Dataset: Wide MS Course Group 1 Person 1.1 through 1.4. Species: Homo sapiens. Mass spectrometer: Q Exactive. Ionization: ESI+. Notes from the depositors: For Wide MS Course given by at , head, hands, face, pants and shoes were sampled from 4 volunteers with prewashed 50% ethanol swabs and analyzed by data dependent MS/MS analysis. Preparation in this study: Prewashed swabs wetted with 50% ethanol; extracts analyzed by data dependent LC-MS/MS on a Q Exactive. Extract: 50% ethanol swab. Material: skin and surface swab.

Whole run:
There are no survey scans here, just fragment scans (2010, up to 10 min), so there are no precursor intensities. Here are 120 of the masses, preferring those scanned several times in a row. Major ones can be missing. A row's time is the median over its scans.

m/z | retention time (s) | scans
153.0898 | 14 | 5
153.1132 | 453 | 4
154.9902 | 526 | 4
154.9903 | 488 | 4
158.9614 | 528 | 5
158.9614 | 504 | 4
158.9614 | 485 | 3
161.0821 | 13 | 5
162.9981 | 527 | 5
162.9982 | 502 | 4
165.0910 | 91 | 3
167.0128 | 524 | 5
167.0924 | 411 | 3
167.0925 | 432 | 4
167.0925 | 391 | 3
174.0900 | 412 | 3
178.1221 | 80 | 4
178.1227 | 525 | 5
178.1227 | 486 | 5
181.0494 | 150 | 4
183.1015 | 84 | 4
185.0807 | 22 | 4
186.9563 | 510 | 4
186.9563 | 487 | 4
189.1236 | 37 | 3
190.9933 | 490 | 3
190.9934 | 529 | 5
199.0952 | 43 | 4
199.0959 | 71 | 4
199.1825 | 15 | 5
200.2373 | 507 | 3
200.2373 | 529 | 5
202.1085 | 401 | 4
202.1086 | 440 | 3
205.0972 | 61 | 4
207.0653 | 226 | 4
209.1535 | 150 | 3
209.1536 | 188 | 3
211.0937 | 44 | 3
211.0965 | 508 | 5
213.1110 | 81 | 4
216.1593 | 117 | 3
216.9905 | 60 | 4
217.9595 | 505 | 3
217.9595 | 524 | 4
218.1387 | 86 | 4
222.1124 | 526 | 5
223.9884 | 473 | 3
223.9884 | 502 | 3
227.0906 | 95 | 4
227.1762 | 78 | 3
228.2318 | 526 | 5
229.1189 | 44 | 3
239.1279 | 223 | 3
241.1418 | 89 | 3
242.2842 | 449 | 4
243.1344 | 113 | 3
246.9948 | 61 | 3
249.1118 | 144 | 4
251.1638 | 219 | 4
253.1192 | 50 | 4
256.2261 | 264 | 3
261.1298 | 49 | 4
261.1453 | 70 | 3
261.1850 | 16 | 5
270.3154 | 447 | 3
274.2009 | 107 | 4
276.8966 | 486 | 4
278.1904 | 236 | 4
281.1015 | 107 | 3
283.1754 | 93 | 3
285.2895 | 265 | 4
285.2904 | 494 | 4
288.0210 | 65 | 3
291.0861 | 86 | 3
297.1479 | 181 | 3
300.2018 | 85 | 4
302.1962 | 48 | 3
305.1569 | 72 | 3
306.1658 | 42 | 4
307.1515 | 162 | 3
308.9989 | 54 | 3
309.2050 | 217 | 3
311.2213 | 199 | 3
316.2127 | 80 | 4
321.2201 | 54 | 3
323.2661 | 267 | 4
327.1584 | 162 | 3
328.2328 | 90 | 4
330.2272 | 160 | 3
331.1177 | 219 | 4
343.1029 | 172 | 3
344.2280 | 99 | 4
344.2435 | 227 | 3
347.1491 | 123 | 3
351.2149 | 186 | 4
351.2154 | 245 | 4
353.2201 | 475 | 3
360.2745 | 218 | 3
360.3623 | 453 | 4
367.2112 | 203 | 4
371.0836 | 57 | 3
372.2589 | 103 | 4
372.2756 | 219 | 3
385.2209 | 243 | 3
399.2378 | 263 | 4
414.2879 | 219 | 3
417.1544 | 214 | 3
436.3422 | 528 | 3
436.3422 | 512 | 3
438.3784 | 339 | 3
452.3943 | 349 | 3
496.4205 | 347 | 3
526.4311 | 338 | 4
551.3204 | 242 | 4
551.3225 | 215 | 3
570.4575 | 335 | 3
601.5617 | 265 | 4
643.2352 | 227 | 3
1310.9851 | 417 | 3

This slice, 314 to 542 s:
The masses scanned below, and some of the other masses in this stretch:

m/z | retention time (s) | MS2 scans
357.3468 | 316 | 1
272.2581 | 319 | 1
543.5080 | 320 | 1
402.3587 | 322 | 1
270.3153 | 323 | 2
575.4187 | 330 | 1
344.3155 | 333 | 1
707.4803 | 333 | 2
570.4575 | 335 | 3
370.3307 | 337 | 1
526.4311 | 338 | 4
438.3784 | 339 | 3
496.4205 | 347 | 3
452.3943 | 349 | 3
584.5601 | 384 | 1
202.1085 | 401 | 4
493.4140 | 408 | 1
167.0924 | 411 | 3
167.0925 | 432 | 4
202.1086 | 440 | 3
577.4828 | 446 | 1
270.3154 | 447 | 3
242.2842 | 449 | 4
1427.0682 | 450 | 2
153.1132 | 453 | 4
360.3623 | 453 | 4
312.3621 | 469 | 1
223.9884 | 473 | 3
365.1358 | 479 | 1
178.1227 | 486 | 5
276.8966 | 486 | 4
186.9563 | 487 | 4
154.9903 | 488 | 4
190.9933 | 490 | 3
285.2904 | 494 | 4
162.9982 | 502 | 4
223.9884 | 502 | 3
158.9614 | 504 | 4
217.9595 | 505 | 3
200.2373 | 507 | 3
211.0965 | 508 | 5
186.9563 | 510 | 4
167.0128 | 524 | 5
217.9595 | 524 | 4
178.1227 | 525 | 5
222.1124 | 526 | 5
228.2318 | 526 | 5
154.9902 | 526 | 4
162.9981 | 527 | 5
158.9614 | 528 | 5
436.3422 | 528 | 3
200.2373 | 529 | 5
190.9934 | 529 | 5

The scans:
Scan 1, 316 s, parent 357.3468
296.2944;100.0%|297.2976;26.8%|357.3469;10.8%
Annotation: [M+H]+ of C21H44N2O2; a weak lead is 3-(hexadecanoylamino)-N,N-dimethylpropan-1-amine oxide, CCCCCCCCCCCCCCCC(=O)NCCC[N+](C)(C)[O-] or something close to it. Likely class: Fatty Acyls.
Fragment ions: 296.2944 C19H38NO+; 357.3469 C21H45N2O2+ precursor

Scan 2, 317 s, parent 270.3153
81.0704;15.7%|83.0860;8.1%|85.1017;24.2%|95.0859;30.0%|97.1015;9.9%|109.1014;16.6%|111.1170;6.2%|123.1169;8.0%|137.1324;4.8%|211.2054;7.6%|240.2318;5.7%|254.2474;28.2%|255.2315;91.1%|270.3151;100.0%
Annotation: Ion formula C18H40N+; adduct and structure open. A better scan would help confirm this.

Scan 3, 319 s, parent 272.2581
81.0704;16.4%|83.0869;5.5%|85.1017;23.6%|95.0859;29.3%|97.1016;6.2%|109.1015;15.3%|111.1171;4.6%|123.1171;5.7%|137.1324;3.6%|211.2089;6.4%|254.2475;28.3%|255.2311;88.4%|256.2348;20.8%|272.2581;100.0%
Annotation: Level 3: C16H33NO2 | [M+H]+ | Myristoyl Ethanolamide or isomer | CCCCCCCCCCCCCC(=O)NCCO Chain, branch and double-bond positions are not determined. Belongs to Organonitrogen compounds.
Fragment ions: 81.0704 C6H9+; 85.1017 C6H13+; 95.0859 C7H11+; 97.1016 C7H13+; 109.1015 C8H13+; 111.1171 C8H15+; 123.1171 C9H15+; 254.2475 C16H32NO+; 255.2311 C16H31O2+; 272.2581 C16H34NO2+ precursor

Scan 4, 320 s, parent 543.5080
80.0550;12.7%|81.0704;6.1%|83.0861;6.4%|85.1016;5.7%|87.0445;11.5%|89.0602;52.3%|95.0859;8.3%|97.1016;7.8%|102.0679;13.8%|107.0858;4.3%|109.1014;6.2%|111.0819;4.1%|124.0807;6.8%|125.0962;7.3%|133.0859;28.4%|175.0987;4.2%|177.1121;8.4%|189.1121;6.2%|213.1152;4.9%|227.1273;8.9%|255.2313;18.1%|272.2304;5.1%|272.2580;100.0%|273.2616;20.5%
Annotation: Comes out with scan 3, and together they fit one molecule, C16H33NO2, as [M+H]+ there and [2M+H]+ here. From this scan alone: The ion at 272.2580 would be the monomer if this is a proton-bound dimer. Low-mass fragments fit 133.0859 C6H13O3+, 125.0962 C8H13O+, 109.1014 C8H13+, 97.1016 C7H13+, 95.0859 C7H11+, 89.0602 C4H9O2+, 87.0445 C4H7O2+, 85.1016 C6H13+, 83.0861 C6H11+, 81.0704 C6H9+. Formula: undetermined. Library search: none.

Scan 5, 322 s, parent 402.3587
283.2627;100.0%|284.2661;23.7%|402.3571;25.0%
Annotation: [M]+ of C23H48NO4; a weak lead is 2-hexadecanoyloxyethyl-bis(2-hydroxyethyl)-methylazanium, CCCCCCCCCCCCCCCC(=O)OCC[N+](C)(CCO)CCO or something close to it.
Fragment ions: 283.2627 C18H35O2+; 402.3571 C23H48NO4+ precursor

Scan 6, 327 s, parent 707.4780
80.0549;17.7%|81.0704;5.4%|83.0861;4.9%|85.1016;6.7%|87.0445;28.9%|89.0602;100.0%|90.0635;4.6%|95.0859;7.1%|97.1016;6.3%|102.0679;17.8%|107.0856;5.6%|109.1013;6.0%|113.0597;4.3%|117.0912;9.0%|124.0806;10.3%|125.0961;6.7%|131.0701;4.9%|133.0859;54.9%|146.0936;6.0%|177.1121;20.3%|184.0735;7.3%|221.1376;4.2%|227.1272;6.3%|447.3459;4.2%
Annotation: Low-mass fragments fit 125.0961 C8H13O+, 117.0912 C6H13O2+, 109.1013 C8H13+, 107.0856 C8H11+, 97.1016 C7H13+, 95.0859 C7H11+, 89.0602 C4H9O2+, 87.0445 C4H7O2+, 85.1016 C6H13+, 81.0704 C6H9+. Formula: undetermined. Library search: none.

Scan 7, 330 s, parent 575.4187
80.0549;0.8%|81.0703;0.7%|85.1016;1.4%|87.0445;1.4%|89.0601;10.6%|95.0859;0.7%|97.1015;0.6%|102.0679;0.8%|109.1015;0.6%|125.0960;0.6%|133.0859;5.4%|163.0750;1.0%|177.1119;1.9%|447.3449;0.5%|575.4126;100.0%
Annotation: Low-mass fragments fit 133.0859 C6H13O3+, 109.1015 C8H13+, 97.1015 C7H13+, 95.0859 C7H11+, 89.0601 C4H9O2+, 87.0445 C4H7O2+, 85.1016 C6H13+, 81.0703 C6H9+. Formula: undetermined. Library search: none.

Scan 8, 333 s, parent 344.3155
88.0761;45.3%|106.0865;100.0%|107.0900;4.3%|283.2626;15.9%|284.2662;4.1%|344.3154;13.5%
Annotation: Likely N,N-bis(2-hydroxyethyl)hexadecanamide, CCCCCCCCCCCCCCCC(=O)N(CCO)CCO or a close isomer (C20H41NO3, [M+H]+). Likely class: Fatty Acyls.
Fragment ions: 88.0761 C4H10NO+; 106.0865 C4H12NO2+; 283.2626 C18H35O2+; 344.3154 C20H42NO3+ precursor

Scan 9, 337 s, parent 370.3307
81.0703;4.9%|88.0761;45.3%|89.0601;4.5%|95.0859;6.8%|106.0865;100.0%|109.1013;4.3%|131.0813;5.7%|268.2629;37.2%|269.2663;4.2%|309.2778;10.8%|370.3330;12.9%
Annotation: Likely the lipid FA 18:1 amide of diethanolamine (C22H43NO3, [M+H]+).
Fragment ions: 81.0703 C6H9+; 88.0761 C4H10NO+; 95.0859 C7H11+; 106.0865 C4H12NO2+; 109.1013 C8H13+; 268.2629 C17H34NO+; 309.2778 C20H37O2+; 370.3330 C22H44NO3+ precursor

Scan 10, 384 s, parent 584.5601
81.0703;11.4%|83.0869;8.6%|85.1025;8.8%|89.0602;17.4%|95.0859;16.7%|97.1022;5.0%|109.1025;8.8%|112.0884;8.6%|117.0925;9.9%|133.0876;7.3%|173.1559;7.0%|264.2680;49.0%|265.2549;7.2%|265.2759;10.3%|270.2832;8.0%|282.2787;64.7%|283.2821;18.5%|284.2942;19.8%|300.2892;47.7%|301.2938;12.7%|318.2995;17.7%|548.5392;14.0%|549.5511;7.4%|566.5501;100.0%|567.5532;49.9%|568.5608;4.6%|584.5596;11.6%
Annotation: C36H74NO4+; most likely C36H73NO4 as [M+H]+. No structure assigned.
Fragment ions: 81.0703 C6H9+; 95.0859 C7H11+; 97.1022 C7H13+; 264.2680 C18H34N+; 282.2787 C18H36NO+; 284.2942 C18H38NO+; 300.2892 C18H38NO2+; 318.2995 C18H40NO3+; 548.5392 C36H70NO2+; 566.5501 C36H72NO3+; 584.5596 C36H74NO4+ precursor

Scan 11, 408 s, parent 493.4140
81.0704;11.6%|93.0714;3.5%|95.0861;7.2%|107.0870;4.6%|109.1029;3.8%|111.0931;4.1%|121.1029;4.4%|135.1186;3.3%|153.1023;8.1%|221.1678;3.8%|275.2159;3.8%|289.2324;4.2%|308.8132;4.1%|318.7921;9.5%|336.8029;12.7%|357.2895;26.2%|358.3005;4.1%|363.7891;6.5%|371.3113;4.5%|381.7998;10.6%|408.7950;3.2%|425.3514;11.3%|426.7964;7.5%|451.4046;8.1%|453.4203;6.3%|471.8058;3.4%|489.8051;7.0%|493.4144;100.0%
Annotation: Mass differences fit C2H2O to 451.4046, C5H8 to 425.3514. Low-mass fragments fit 153.1023 C8H13N2O+, 95.0861 C7H11+, 81.0704 C6H9+. Formula: undetermined. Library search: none.

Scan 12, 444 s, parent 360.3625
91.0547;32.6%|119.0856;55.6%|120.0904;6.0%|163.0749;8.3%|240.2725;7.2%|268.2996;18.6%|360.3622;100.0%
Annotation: Likely Cetalkonium, CCCCCCCCCCCCCCCC[N+](C)(C)Cc1ccccc1 or a close isomer (C25H46N, [M]+). Likely class: Benzene and substituted derivatives. A better scan would help confirm this.
Fragment ions: 91.0547 C7H7+; 119.0856 C9H11+; 268.2996 C18H38N+; 360.3622 C25H46N+ precursor

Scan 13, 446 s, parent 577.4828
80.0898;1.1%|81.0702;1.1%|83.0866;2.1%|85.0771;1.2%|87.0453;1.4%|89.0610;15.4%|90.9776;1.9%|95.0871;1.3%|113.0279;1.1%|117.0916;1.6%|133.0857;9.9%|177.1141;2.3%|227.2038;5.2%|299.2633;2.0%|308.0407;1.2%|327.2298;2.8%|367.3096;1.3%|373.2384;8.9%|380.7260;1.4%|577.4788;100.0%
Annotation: Low-mass fragments fit 117.0916 C6H13O2+, 81.0702 C6H9+. Formula: undetermined. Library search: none.

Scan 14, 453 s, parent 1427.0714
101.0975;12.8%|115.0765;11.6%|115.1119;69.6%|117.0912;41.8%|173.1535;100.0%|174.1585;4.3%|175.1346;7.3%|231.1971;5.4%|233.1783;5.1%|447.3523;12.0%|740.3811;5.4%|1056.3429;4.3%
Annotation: Low-mass fragments fit 117.0912 C6H13O2+, 115.1119 C7H15O+. Formula: undetermined. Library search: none.

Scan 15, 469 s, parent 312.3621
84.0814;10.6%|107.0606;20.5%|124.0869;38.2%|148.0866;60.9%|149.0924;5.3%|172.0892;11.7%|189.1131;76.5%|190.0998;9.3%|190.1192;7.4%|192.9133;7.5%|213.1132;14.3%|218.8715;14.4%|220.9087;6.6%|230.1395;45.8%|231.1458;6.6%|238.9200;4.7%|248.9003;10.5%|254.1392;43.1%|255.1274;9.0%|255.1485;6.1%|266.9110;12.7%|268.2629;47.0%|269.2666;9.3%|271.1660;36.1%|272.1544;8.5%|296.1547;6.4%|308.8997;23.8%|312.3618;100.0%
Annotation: Low-mass fragments fit 107.0606 C6H7N2+, 84.0814 C5H10N+. Formula: undetermined. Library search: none.

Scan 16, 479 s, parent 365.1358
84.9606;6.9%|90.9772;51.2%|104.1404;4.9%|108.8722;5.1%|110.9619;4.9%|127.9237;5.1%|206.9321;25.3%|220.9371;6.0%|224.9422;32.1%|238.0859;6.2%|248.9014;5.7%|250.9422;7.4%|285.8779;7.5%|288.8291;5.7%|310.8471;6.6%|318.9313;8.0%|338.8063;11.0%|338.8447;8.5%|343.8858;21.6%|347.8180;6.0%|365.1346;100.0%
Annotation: Tentative composition C20H22NaO5+. This ion alone may not settle the call. Much of the strong signal is not assigned to this ion.

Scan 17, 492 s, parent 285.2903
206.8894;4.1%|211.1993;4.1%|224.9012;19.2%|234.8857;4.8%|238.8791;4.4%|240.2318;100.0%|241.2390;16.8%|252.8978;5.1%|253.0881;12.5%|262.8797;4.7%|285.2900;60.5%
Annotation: C17H37N2O+; most likely C17H36N2O as [M+H]+. No structure assigned.
Fragment ions: 240.2318 C15H30NO+; 285.2900 C17H37N2O+ precursor

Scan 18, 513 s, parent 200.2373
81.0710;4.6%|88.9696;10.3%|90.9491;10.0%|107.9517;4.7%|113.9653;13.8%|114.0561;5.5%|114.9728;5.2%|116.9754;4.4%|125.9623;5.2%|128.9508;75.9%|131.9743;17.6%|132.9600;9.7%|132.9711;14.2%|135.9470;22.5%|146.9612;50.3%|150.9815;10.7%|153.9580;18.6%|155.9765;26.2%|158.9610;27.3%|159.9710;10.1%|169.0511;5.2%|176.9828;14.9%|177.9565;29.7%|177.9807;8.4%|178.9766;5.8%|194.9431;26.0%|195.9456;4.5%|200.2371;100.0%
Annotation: Reads as inorganic or metal-containing ion.

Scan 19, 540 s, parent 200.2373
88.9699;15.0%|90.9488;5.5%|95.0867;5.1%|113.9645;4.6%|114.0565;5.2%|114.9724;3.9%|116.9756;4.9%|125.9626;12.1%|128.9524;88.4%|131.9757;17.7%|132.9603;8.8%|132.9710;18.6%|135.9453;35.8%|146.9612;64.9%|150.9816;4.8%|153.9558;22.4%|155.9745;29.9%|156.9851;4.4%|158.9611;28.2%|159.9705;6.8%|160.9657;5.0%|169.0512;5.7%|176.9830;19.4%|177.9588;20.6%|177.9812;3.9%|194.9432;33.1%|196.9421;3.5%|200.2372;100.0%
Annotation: Reads as inorganic or metal-containing ion.

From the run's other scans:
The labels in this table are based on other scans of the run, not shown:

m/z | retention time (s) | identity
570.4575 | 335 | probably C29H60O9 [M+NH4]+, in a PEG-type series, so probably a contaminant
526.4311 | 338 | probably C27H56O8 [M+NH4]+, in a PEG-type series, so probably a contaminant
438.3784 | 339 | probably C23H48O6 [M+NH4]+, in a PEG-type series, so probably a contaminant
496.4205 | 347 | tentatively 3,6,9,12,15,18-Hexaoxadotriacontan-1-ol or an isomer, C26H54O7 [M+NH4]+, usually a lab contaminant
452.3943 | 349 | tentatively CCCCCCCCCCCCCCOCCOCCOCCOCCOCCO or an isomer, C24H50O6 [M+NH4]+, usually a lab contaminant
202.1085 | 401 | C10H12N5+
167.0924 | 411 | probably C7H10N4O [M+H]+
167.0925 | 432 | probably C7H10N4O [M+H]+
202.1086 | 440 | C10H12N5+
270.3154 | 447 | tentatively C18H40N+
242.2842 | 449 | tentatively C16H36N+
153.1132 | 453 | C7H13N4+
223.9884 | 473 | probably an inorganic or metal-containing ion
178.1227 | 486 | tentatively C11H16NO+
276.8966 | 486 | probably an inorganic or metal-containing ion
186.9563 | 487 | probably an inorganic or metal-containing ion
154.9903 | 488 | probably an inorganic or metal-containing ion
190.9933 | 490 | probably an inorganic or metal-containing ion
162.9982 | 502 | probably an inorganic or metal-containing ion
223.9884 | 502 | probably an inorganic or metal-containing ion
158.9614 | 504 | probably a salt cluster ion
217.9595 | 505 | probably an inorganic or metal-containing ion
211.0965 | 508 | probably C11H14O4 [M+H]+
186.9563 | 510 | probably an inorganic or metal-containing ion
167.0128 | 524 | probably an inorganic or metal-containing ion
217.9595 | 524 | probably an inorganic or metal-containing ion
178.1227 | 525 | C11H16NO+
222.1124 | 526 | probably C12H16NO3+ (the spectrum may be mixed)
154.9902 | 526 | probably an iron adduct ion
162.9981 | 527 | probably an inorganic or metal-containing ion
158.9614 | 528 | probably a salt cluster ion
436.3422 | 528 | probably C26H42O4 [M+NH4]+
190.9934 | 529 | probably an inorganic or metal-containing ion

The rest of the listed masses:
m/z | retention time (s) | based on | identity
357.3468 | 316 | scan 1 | tentatively 3-(hexadecanoylamino)-N,N-dimethylpropan-1-amine oxide or an isomer, C21H44N2O2 [M+H]+, usually a lab contaminant
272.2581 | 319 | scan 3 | tentatively Myristoyl Ethanolamide or an isomer, C16H33NO2 [M+H]+
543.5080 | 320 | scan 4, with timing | probably [2M+H]+ of the molecule that gives 272.2581 (tentatively Myristoyl Ethanolamide or an isomer)
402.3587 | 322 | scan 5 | tentatively 2-hexadecanoyloxyethyl-bis(2-hydroxyethyl)-methylazanium or an isomer, C23H48NO4 [M]+, usually a lab contaminant
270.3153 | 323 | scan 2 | probably C18H40N+
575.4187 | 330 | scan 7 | unknown
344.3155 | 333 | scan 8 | likely N,N-bis(2-hydroxyethyl)hexadecanamide or an isomer, C20H41NO3 [M+H]+, usually a lab contaminant
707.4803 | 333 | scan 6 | unknown
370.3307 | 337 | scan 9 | likely FA 18:1 amide of diethanolamine, C22H43NO3 [M+H]+, usually a lab contaminant
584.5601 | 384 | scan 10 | probably C36H73NO4 [M+H]+
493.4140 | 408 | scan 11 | unknown
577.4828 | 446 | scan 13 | unknown
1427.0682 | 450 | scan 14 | unknown
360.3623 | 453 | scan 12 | likely Cetalkonium or an isomer, C25H46N [M]+, usually a lab contaminant
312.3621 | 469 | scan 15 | unknown
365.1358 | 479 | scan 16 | tentatively C20H22NaO5+ (the spectrum may be mixed)
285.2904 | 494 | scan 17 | probably C17H36N2O [M+H]+
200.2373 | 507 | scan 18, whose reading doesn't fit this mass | unknown
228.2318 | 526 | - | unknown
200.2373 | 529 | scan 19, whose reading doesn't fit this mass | unknown

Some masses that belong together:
- At 319 s, 2 masses probably come from one molecule, tentatively Myristoyl Ethanolamide or an isomer (C16H33NO2): 272.2581 [M+H]+ and 543.5080 [2M+H]+.